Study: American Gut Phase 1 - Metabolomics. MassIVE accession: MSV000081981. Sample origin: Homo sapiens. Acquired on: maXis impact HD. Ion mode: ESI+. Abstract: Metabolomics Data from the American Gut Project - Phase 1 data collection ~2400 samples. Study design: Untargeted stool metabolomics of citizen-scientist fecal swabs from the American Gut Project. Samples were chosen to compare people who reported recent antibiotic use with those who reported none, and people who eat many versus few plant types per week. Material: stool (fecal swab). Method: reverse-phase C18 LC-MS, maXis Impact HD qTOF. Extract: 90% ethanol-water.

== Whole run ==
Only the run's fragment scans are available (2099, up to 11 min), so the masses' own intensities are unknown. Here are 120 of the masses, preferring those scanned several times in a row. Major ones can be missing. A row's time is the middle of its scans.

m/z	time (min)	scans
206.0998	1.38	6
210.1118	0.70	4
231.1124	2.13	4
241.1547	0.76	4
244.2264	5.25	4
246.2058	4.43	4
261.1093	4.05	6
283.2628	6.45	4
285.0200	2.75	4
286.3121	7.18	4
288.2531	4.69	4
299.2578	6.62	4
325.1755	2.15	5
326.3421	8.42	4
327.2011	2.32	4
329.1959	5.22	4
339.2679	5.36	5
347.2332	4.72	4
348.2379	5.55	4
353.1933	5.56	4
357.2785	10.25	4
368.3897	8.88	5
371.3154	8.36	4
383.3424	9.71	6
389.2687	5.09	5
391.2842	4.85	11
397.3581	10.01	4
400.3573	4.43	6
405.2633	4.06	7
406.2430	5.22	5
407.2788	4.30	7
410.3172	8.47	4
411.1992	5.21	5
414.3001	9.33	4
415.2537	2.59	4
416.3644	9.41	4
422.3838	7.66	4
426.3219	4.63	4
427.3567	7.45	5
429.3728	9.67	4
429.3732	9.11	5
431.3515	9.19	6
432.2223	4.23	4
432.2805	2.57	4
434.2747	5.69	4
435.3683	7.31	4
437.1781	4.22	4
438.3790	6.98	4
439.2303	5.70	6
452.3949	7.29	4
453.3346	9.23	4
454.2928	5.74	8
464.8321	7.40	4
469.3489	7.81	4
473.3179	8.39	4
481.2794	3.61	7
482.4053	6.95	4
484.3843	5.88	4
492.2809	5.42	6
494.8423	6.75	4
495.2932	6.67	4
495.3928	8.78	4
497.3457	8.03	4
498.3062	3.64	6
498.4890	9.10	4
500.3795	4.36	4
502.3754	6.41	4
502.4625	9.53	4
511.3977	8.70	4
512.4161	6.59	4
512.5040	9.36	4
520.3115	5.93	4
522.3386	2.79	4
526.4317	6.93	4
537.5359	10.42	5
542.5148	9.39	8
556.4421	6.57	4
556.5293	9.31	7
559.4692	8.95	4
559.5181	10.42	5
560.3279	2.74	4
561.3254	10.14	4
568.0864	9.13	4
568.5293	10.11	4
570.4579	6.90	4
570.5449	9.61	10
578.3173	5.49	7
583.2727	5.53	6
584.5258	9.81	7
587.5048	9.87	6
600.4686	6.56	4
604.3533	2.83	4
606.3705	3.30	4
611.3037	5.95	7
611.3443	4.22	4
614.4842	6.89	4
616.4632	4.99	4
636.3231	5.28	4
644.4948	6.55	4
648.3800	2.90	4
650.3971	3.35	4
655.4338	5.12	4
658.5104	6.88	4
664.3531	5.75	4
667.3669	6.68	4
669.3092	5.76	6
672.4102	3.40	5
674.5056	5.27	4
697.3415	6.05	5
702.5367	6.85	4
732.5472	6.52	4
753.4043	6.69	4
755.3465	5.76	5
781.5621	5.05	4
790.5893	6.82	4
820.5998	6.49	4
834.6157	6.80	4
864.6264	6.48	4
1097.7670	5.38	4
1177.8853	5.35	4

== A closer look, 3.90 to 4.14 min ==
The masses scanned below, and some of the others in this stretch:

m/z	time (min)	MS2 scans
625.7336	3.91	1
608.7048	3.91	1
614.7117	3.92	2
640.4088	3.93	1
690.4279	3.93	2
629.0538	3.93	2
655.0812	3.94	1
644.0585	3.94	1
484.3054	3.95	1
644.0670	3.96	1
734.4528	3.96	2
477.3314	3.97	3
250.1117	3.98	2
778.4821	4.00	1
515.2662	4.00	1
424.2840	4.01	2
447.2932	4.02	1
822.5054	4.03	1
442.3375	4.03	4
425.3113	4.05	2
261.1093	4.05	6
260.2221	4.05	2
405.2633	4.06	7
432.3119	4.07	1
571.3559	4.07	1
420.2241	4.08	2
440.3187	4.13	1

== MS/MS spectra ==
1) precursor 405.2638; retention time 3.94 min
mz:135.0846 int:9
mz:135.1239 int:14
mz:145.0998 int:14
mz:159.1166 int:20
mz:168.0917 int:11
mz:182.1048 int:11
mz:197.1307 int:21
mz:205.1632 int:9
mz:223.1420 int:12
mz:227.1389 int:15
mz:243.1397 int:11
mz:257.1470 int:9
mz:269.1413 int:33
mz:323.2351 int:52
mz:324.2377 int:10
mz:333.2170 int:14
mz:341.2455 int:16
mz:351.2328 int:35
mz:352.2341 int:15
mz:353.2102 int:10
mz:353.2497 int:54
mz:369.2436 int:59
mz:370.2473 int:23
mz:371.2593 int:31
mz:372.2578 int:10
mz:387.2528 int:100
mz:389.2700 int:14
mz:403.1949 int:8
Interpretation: Ion formula C24H37O5+; adduct and structure open. A better scan would help confirm this.

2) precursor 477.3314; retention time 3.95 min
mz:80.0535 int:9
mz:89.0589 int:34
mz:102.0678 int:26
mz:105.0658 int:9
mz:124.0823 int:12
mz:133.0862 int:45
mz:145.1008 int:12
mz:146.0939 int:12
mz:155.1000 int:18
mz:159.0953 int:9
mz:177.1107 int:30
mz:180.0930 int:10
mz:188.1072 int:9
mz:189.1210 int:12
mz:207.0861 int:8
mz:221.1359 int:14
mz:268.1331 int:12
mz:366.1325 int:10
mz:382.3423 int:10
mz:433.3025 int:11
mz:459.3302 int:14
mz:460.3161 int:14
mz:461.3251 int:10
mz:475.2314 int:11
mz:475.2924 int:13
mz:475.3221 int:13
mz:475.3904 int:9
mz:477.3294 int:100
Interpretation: Tentative composition C27H45N2O5+.

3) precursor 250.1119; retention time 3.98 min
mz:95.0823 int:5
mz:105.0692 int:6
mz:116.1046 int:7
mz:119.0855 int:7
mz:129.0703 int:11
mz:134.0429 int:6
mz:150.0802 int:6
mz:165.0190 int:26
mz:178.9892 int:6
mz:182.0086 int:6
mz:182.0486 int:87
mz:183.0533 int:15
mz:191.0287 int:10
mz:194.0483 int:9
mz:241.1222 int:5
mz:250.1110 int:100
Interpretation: Tentative composition C11H16N5S+.
Assigned peaks: 105.0692: C8H9+; 182.0486: C6H8N5S+; 194.0483: C7H8N5S+; 250.1110: precursor
Candidates for C11H15N5S [M+H]+, with the chance of each: N-(3-methylbut-2-enyl)-2-methylsulfanyl-7H-purin-6-amine, CSc1nc(NCC=C(C)C)c2[nH]cnc2n1: 0.41; something else: 0.59

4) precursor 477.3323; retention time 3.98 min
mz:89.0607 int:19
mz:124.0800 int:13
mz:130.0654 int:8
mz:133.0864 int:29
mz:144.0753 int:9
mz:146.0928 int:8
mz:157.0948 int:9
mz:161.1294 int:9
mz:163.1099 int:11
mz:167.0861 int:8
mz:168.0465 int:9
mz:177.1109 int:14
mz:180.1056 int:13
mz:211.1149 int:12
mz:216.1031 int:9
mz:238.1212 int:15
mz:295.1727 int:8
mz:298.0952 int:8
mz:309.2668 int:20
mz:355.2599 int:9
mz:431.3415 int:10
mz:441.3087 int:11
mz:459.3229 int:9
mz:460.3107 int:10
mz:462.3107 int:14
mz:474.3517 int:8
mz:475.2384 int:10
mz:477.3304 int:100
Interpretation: Tentative composition C27H45N2O5+.

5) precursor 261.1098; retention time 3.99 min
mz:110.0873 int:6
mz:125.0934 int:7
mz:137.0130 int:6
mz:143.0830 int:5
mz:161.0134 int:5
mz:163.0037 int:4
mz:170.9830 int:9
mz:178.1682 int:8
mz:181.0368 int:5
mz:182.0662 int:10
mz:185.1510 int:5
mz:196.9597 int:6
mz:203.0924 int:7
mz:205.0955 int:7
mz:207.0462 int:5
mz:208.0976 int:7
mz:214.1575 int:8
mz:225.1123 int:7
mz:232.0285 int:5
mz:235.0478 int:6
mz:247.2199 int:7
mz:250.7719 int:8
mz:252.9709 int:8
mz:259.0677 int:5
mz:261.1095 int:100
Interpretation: Ion formula C13H18NaO4+; adduct and structure open. Another ion of the same compound would help confirm this.

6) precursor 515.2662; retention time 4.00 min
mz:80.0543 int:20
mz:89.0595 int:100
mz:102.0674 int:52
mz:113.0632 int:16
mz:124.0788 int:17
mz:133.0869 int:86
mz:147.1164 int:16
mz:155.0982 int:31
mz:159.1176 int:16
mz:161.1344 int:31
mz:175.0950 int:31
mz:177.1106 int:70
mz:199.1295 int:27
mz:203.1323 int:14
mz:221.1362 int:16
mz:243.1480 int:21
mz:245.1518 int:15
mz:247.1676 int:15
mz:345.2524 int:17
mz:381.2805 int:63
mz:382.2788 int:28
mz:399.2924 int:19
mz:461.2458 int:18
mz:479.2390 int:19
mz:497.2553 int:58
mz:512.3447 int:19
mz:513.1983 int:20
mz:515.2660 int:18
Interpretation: Precursor loses H2O to 497.2553. By mass alone: 147.1164 C11H15+, 89.0595 C4H9O2+. Commonly read as 89.0595 (polyethylene glycol unit), though other structures fit. Formula: undetermined. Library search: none.

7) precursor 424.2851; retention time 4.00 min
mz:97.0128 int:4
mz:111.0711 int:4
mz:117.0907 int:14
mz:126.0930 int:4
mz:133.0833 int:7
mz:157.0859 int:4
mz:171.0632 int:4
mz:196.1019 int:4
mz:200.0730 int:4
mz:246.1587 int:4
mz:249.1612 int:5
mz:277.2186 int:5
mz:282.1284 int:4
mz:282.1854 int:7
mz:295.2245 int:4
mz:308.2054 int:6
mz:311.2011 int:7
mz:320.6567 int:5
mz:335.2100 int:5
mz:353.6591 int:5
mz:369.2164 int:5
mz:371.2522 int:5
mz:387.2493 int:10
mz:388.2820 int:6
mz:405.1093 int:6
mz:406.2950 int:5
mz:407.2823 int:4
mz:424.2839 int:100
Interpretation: By mass alone: 157.0859 C8H13O3+, 117.0907 C6H13O2+. Formula: undetermined. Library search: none.

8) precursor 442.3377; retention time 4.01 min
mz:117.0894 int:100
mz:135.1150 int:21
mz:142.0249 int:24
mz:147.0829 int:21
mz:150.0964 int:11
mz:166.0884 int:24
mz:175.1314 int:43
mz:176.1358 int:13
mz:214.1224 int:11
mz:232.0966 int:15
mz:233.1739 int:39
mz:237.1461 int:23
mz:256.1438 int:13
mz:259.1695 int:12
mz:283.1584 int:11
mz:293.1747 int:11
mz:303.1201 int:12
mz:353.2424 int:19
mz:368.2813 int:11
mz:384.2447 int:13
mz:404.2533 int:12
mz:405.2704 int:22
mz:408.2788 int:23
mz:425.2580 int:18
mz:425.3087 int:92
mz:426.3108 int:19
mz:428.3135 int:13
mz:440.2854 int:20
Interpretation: Tentative composition C21H48NO8+. Some main peaks are unassigned, so the spectrum may be mixed.

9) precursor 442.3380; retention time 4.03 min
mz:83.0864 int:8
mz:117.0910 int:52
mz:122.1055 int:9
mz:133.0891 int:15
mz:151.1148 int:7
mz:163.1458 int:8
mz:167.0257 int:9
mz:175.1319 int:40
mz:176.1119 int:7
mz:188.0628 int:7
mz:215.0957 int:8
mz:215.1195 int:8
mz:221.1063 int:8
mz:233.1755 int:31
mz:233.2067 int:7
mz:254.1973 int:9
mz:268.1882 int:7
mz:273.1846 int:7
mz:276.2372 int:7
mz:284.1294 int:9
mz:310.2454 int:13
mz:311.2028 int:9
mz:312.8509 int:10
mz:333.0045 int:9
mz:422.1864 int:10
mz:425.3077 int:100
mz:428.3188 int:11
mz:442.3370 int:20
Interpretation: Tentative composition C21H48NO8+. A better scan would help confirm this.

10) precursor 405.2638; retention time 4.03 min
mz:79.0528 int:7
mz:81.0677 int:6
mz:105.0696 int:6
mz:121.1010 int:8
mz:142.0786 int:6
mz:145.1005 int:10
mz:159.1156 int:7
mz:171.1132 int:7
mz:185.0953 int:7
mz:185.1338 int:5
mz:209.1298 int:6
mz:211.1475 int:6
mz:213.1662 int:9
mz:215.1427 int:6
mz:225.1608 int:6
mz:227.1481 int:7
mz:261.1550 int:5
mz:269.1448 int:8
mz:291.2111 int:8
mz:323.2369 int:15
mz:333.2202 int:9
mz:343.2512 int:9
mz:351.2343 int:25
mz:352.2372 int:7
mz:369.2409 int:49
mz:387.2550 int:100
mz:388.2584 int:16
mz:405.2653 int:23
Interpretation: C24H37O5+; most likely C24H36O5 as [M+H]+. No structure assigned.

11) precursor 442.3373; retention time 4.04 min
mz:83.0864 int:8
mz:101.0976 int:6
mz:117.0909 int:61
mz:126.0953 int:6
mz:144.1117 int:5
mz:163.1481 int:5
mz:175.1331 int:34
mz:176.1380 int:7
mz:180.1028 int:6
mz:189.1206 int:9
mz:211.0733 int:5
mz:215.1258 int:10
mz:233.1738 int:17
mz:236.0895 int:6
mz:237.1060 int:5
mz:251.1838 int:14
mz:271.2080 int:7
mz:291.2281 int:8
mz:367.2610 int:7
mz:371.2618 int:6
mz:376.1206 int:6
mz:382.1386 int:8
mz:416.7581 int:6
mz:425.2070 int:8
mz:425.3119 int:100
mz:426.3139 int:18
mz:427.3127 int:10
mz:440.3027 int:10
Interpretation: Tentative composition C21H48NO8+. A better scan would help confirm this.

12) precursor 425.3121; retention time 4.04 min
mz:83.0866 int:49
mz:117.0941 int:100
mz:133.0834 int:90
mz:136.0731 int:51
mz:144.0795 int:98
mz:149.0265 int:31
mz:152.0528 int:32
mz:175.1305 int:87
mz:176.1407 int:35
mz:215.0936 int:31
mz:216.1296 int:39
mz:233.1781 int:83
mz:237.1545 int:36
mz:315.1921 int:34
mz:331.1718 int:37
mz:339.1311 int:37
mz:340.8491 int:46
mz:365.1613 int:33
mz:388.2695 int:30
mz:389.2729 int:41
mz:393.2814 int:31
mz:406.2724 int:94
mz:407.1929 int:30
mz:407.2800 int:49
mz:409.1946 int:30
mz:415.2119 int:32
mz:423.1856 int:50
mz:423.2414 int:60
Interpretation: Tentative composition C21H45O8+. A better scan would help confirm this.

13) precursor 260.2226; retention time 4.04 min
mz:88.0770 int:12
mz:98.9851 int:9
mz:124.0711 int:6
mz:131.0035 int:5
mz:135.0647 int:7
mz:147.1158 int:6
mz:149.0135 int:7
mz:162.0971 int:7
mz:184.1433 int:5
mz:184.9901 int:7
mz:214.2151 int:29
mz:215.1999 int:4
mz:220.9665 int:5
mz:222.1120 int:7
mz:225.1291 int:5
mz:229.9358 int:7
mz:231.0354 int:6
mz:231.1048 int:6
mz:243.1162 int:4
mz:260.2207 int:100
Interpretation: Ion formula C14H30NO3+; adduct and structure open. A better scan would help confirm this.

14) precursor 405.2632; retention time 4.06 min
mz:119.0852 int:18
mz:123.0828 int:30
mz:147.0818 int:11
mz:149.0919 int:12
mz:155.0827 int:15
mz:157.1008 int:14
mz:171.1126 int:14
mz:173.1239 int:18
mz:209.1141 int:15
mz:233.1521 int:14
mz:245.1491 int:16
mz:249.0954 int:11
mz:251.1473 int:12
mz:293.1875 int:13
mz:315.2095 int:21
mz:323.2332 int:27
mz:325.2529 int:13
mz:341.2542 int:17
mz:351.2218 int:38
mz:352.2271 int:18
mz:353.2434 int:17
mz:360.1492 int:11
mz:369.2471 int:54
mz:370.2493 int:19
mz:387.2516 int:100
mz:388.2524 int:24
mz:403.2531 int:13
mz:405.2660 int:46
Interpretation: C24H37O5+; most likely C24H36O5 as [M+H]+. No structure assigned.

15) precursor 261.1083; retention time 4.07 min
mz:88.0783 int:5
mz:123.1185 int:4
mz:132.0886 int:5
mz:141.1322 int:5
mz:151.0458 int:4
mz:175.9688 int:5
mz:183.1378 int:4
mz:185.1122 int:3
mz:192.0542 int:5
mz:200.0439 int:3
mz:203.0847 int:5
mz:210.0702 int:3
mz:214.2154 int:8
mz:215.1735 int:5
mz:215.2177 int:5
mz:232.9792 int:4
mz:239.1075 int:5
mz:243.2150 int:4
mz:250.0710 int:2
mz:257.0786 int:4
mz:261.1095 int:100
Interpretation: Tentative composition C13H18NaO4+. Another ion of the same compound would help confirm this.

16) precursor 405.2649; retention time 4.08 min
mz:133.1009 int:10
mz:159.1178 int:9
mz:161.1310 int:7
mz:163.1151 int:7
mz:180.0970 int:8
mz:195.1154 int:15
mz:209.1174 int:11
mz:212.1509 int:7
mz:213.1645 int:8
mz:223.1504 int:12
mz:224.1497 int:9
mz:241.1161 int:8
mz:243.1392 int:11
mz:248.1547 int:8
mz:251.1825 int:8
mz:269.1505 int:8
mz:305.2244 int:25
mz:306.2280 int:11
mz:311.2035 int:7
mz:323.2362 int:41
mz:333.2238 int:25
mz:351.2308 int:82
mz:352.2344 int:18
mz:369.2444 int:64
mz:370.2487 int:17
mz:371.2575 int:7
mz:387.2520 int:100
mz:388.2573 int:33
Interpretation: C24H37O5+; most likely C24H36O5 as [M+H]+. No structure assigned. A better scan would help confirm this.
Assigned peaks: 133.1009: C10H13+; 209.1174: C12H17O3+; 323.2362: C23H31O+; 351.2308: C24H31O2+; 387.2520: C24H35O4+
Candidates for C24H36O5 [M+H]+, with the chance of each: 2beta,3beta-Dihydroxy-6-oxo-5alpha-chol-7-en-24-oic acid, CC(CCC(=O)O)C1CCC2C3=CC(=O)C4CC(O)C(O)CC4(C)C3CCC21C: 0.13; 3alpha,12alpha-Dihydroxy-6-oxo-5beta-chol-7-en-24-oic Acid, CC(CCC(=O)O)C1CCC2C3=CC(=O)C4CC(O)CCC4(C)C3CC(O)C21C: 0.08; 3alpha-Hydroxy-1,7-dioxo-5beta-cholan-24-oic Acid, CC(CCC(=O)O)C1CCC2C3C(=O)CC4CC(O)CC(=O)C4(C)C3CCC12C: 0.05; 7beta-hydroxy-3,12-dioxo-5beta-cholan-24-oate, CC(CCC(=O)O)C1CCC2C3C(O)CC4CC(=O)CCC4(C)C3CC(=O)C12C: 0.04; something else: 0.70

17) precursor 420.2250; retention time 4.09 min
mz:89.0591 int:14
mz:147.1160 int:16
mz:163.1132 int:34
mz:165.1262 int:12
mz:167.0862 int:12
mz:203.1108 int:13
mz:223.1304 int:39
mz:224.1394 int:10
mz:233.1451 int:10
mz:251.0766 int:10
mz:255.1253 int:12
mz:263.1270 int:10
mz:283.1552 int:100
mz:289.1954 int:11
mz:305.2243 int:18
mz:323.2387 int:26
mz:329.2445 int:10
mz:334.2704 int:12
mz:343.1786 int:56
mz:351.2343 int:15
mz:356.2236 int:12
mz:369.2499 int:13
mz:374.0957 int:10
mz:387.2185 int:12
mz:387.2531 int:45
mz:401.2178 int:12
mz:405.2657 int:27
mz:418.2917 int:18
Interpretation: By mass alone: 147.1160 C11H15+, 89.0591 C4H9O2+. Formula: undetermined. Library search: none.

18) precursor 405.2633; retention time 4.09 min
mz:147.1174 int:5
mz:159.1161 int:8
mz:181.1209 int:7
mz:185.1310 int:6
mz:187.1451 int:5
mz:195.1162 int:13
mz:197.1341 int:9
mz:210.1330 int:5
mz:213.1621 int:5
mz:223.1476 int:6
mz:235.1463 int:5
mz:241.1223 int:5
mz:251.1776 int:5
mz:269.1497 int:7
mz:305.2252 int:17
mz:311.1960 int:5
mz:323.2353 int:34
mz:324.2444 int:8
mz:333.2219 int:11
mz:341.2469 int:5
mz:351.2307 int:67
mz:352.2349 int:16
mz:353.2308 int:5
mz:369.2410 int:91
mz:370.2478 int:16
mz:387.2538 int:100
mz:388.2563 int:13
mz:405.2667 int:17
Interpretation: Ion formula C24H37O5+; adduct and structure open. Class: Steroids and steroid derivatives.
Assigned peaks: 147.1174: C11H15+; 159.1161: C12H15+; 181.1209: C11H17O2+; 195.1162: C15H15+; 305.2252: C23H29+; 323.2353: C23H31O+; 333.2219: C24H29O+; 341.2469: C23H33O2+; 351.2307: C24H31O2+; 353.2308: C20H33O5+; 369.2410: C24H33O3+; 370.2478: C24H34O3+•; 405.2667: precursor

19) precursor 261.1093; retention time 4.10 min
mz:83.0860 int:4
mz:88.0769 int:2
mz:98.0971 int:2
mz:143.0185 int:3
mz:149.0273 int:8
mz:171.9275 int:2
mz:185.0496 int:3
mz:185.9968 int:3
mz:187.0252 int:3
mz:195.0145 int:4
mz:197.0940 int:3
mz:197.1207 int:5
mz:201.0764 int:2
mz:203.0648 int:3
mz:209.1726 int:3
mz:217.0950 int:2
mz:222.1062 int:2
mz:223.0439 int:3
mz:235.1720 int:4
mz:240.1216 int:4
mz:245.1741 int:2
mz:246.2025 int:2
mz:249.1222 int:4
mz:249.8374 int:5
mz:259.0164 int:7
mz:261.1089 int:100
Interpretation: Ion formula C13H18NaO4+; adduct and structure open. Another ion of the same compound would help confirm this.

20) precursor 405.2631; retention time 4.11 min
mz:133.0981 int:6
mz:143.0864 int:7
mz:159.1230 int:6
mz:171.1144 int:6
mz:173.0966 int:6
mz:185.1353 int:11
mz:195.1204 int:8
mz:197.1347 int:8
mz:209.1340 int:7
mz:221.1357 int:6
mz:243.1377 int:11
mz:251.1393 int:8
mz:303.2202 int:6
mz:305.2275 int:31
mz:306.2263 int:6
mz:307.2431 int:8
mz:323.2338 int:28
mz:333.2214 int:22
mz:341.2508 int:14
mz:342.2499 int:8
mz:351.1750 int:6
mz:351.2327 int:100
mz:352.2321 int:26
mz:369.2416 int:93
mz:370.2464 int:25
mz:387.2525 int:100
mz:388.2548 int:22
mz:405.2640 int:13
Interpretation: Ion formula C24H37O5+; adduct and structure open. A better scan would help confirm this.

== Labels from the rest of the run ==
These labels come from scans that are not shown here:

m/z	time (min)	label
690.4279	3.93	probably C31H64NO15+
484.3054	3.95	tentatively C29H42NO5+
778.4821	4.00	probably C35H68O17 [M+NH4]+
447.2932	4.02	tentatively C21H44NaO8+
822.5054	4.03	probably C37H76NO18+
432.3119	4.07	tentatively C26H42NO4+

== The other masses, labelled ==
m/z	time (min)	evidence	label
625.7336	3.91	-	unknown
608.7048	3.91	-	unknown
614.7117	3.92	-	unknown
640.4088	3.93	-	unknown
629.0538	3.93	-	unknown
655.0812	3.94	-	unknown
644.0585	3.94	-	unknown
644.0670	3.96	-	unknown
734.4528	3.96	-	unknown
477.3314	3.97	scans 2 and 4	tentatively C27H45N2O5+
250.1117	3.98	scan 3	tentatively C11H16N5S+
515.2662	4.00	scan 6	unknown
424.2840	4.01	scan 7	unknown
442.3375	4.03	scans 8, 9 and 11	tentatively C21H48NO8+ (the spectrum may be mixed)
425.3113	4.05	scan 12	tentatively C21H45O8+
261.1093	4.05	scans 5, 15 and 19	probably C13H18NaO4+
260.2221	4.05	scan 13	probably C14H30NO3+
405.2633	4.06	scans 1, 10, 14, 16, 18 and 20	probably C24H36O5 [M+H]+
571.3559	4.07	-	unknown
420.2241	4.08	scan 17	unknown
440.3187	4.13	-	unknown